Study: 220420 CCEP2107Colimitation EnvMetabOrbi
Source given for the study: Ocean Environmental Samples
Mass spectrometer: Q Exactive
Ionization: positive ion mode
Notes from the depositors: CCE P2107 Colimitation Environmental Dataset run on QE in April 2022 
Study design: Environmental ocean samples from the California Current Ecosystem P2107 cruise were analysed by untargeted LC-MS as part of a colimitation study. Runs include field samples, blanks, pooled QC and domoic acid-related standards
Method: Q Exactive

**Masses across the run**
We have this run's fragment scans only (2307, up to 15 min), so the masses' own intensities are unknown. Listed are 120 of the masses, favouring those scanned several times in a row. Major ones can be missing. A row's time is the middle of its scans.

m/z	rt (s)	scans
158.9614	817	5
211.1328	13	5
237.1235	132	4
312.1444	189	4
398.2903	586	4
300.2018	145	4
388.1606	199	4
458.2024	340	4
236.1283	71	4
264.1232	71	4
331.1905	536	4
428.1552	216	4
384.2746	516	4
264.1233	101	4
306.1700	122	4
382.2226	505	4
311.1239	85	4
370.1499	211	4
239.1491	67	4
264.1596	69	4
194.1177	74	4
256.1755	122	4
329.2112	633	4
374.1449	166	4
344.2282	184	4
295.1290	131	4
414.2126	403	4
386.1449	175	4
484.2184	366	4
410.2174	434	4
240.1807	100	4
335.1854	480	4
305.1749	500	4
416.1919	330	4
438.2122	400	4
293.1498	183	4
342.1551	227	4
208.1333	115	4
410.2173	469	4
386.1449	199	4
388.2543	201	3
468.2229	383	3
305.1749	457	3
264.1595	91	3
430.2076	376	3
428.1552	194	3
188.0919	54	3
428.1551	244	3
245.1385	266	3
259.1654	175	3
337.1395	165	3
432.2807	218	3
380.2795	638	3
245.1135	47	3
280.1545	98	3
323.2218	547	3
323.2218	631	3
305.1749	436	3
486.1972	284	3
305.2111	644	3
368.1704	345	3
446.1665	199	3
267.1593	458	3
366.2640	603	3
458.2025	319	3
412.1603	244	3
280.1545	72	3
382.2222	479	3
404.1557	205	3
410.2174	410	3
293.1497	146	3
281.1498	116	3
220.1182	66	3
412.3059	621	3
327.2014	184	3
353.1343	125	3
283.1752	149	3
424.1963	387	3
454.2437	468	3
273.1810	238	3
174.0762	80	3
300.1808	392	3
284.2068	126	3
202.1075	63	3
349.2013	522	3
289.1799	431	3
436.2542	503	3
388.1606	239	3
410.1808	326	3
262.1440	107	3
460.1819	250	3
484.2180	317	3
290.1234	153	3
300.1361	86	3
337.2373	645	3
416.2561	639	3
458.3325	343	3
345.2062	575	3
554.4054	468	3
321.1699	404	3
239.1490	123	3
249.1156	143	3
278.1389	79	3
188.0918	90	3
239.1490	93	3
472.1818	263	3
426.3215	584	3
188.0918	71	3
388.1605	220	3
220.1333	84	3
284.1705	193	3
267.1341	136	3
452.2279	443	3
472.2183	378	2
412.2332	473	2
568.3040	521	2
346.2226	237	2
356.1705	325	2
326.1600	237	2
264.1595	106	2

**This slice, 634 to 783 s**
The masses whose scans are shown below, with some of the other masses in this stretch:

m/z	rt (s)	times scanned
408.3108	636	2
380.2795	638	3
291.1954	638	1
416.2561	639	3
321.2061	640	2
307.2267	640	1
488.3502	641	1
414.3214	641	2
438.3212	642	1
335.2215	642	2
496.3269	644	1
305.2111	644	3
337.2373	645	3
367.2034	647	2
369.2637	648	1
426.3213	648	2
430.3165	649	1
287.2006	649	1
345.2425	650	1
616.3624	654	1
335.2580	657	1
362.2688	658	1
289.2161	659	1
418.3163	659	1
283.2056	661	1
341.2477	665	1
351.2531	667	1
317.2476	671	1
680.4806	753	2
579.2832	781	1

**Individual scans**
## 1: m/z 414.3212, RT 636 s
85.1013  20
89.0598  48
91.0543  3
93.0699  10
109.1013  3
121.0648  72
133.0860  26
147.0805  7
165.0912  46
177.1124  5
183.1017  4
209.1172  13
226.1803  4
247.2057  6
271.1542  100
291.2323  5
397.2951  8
Likely formula C23H40O5 ([M+NH4]+, ion C23H44NO5+).
Peaks:
  85.1013 C6H13+
  93.0699 C7H9+
  121.0648 C8H9O+
  147.0805 C10H11O+
  165.0912 C10H13O2+
  183.1017 C10H15O3+
  209.1172 C12H17O3+
  226.1803 C13H24NO2+
  271.1542 C14H23O5+
  397.2951 C23H41O5+ loss of NH3

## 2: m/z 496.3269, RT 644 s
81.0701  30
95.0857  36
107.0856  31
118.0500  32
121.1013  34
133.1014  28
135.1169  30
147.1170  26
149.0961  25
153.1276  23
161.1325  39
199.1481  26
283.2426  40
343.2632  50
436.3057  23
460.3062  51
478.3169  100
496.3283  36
Ion formula C27H46NO7+; adduct and structure open.
Peaks:
  81.0701 C6H9+
  95.0857 C7H11+
  107.0856 C8H11+
  118.0500 C4H8NO3+
  121.1013 C9H13+
  135.1169 C10H15+
  147.1170 C11H15+
  149.0961 C10H13O+
  153.1276 C10H17O+
  161.1325 C12H17+
  199.1481 C15H19+
  283.2426 C21H31+
  343.2632 C23H35O2+
  436.3057 C25H42NO5+ loss of C2H4O2
  460.3062 C27H42NO5+ loss of 2 H2O
  478.3169 C27H44NO6+ loss of H2O
  496.3283 precursor

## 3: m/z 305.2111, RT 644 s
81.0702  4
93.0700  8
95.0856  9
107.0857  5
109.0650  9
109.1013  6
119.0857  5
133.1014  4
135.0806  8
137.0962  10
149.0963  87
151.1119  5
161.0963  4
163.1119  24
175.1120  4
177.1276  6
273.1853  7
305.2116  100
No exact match. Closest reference: FA 18:3;O ([M+H-H2O]+ 277.2162), shifted by +27.9949 (+CO). Ion formula C19H29O3+. Treat the relationship as a lead only.
Peaks:
  81.0702 C6H9+
  93.0700 C7H9+
  95.0856 C7H11+
  107.0857 C8H11+
  109.0650 C7H9O+
  109.1013 C8H13+
  119.0857 C9H11+
  135.0806 C9H11O+
  137.0962 C9H13O+
  149.0963 C10H13O+
  151.1119 C10H15O+
  161.0963 C11H13O+
  163.1119 C11H15O+
  175.1120 C12H15O+
  177.1276 C12H17O+
  305.2116 precursor

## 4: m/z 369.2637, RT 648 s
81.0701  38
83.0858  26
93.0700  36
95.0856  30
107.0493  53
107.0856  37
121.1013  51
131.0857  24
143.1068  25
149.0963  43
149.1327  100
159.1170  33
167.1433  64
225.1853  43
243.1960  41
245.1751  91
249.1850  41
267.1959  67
Ion formula C21H37O5+; adduct and structure open.
Peaks:
  81.0701 C6H9+
  83.0858 C6H11+
  93.0700 C7H9+
  95.0856 C7H11+
  107.0493 C7H7O+
  107.0856 C8H11+
  121.1013 C9H13+
  131.0857 C10H11+
  143.1068 C8H15O2+
  149.0963 C10H13O+
  149.1327 C11H17+
  159.1170 C12H15+
  167.1433 C11H19O+
  225.1853 C14H25O2+
  243.1960 C14H27O3+
  245.1751 C13H25O4+
  249.1850 C16H25O2+
  267.1959 C16H27O3+

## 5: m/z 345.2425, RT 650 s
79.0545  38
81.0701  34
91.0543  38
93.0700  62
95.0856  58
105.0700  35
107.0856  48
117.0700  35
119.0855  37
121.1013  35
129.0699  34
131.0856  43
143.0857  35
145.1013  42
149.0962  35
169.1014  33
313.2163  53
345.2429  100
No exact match. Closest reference: Corticosterone, CC12CCC(=O)C=C1CCC1C2C(O)CC2(C)C(C(=O)CO)CCC12 ([M+H]+ 347.2217), shifted by -1.9793 (+CH2 -O). Ion C22H33O3+, neutral C22H32O3. The scaffold is a hypothesis.
Peaks:
  79.0545 C6H7+
  81.0701 C6H9+
  91.0543 C7H7+
  93.0700 C7H9+
  95.0856 C7H11+
  105.0700 C8H9+
  107.0856 C8H11+
  117.0700 C9H9+
  119.0855 C9H11+
  121.1013 C9H13+
  129.0699 C10H9+
  131.0856 C10H11+
  143.0857 C11H11+
  145.1013 C11H13+
  149.0962 C10H13O+
  169.1014 C13H13+
  345.2429 precursor

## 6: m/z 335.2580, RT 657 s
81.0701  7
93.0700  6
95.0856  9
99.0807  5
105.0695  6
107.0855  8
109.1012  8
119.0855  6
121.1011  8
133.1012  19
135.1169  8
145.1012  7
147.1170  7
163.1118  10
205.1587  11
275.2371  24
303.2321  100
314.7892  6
Level 3: related to the [M+H]+ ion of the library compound, C=C1CCC2C(C)(C)CCCC2(C)C1CCC(=CC(=O)OC)COC(C)=O, with -C2H2O (-42.0106 Da). Ion C21H35O3+, neutral C21H34O3. The formula is firmer than the structure.
Peaks:
  81.0701 C6H9+
  93.0700 C7H9+
  95.0856 C7H11+
  105.0695 C8H9+
  107.0855 C8H11+
  109.1012 C8H13+
  119.0855 C9H11+
  121.1011 C9H13+
  135.1169 C10H15+
  145.1012 C11H13+
  147.1170 C11H15+
  205.1587 C14H21O+
  275.2371 C19H31O+ loss of C2H4O2
  303.2321 C20H31O2+ loss of CH4O

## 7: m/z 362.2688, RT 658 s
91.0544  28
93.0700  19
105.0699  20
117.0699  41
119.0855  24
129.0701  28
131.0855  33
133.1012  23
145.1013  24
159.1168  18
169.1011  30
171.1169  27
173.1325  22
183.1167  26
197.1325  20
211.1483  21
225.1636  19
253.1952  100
Likely formula C22H32O3 ([M+NH4]+, ion C22H36NO3+).
Peaks:
  91.0544 C7H7+
  93.0700 C7H9+
  105.0699 C8H9+
  117.0699 C9H9+
  119.0855 C9H11+
  129.0701 C10H9+
  131.0855 C10H11+
  145.1013 C11H13+
  159.1168 C12H15+
  169.1011 C13H13+
  171.1169 C13H15+
  173.1325 C13H17+
  183.1167 C14H15+
  197.1325 C15H17+
  253.1952 C19H25+

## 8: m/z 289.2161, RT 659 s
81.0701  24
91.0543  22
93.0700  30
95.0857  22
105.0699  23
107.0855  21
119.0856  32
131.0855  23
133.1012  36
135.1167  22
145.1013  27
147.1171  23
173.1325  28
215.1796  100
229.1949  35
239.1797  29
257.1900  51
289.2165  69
Ion formula C19H29O2+; adduct and structure open.
Peaks:
  81.0701 C6H9+
  91.0543 C7H7+
  93.0700 C7H9+
  95.0857 C7H11+
  105.0699 C8H9+
  107.0855 C8H11+
  119.0856 C9H11+
  131.0855 C10H11+
  135.1167 C10H15+
  145.1013 C11H13+
  147.1171 C11H15+
  173.1325 C13H17+
  215.1796 C16H23+ loss of C3H6O2
  229.1949 C17H25+ loss of C2H4O2
  239.1797 C18H23+
  257.1900 C18H25O+ loss of CH4O
  289.2165 precursor

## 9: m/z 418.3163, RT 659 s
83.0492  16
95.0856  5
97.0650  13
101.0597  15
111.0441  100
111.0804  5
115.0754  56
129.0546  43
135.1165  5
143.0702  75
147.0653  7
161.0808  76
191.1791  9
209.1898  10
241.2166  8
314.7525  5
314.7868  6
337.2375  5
Likely formula C22H40O6 ([M+NH4]+, ion C22H44NO6+).
Peaks:
  83.0492 C5H7O+
  95.0856 C7H11+
  97.0650 C6H9O+
  101.0597 C5H9O2+
  111.0441 C6H7O2+
  111.0804 C7H11O+
  115.0754 C6H11O2+
  129.0546 C6H9O3+
  135.1165 C10H15+
  143.0702 C7H11O3+
  147.0653 C6H11O4+
  161.0808 C7H13O4+
  191.1791 C14H23+
  209.1898 C14H25O+
  241.2166 C15H29O2+
  337.2375 C20H33O4+

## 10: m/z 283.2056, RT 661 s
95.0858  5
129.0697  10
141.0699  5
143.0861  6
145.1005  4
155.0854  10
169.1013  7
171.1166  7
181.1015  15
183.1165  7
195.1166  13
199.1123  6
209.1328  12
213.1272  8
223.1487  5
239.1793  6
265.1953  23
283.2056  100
Ion formula C20H27O+; adduct and structure open.
Peaks:
  95.0858 C7H11+
  129.0697 C10H9+
  141.0699 C11H9+
  143.0861 C11H11+
  145.1005 C11H13+
  155.0854 C12H11+
  169.1013 C13H13+
  171.1166 C13H15+
  181.1015 C14H13+
  183.1165 C14H15+
  195.1166 C15H15+ loss of C5H12O
  199.1123 C14H15O+ loss of C6H12
  209.1328 C16H17+ loss of C4H10O
  213.1272 C15H17O+ loss of C5H10
  223.1487 C17H19+ loss of C3H8O
  239.1793 C18H23+ loss of C2H4O
  265.1953 C20H25+ loss of H2O
  283.2056 precursor

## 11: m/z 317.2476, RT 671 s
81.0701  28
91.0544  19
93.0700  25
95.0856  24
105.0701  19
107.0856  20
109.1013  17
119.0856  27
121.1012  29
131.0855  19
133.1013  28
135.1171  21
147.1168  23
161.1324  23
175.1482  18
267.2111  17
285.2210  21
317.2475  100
Ion formula C21H33O2+; adduct and structure open.
Peaks:
  81.0701 C6H9+
  91.0544 C7H7+
  93.0700 C7H9+
  95.0856 C7H11+
  105.0701 C8H9+
  107.0856 C8H11+
  109.1013 C8H13+
  119.0856 C9H11+
  121.1012 C9H13+
  131.0855 C10H11+
  135.1171 C10H15+
  147.1168 C11H15+
  161.1324 C12H17+
  175.1482 C13H19+
  267.2111 C20H27+
  285.2210 C20H29O+ loss of CH4O
  317.2475 precursor

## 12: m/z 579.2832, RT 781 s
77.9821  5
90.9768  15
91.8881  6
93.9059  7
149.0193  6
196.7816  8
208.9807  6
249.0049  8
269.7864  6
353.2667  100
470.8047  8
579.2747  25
A weak lead: SQMG 16:0, C25H48O11S, [M+Na]+. This scan alone may not settle the call.
Peaks:
  249.0049 C6H10NaO7S+
  353.2667 C19H38NaO4+
  579.2747 precursor

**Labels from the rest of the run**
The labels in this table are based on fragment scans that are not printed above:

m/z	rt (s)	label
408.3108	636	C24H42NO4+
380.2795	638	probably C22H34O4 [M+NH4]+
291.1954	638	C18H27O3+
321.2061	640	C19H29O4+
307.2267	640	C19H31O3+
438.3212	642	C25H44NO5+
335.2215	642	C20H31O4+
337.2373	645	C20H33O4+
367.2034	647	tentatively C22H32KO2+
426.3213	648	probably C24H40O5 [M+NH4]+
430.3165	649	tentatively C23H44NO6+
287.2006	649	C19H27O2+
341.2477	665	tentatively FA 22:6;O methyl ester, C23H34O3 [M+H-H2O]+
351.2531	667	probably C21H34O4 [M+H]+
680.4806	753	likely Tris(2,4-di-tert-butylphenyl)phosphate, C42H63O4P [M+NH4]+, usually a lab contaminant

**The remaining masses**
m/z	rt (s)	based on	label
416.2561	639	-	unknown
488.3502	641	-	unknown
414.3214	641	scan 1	probably C23H40O5 [M+NH4]+
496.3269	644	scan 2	C27H46NO7+
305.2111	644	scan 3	C19H29O3+
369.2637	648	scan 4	C21H37O5+
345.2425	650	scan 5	probably C22H32O3 [M+H]+
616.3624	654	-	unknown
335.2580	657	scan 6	probably C21H34O3 [M+H]+
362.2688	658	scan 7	probably C22H32O3 [M+NH4]+
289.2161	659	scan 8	C19H29O2+
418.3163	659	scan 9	probably C22H40O6 [M+NH4]+
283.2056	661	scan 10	C20H27O+
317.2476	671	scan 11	C21H33O2+
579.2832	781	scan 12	tentatively SQMG 16:0, C25H48O11S [M+Na]+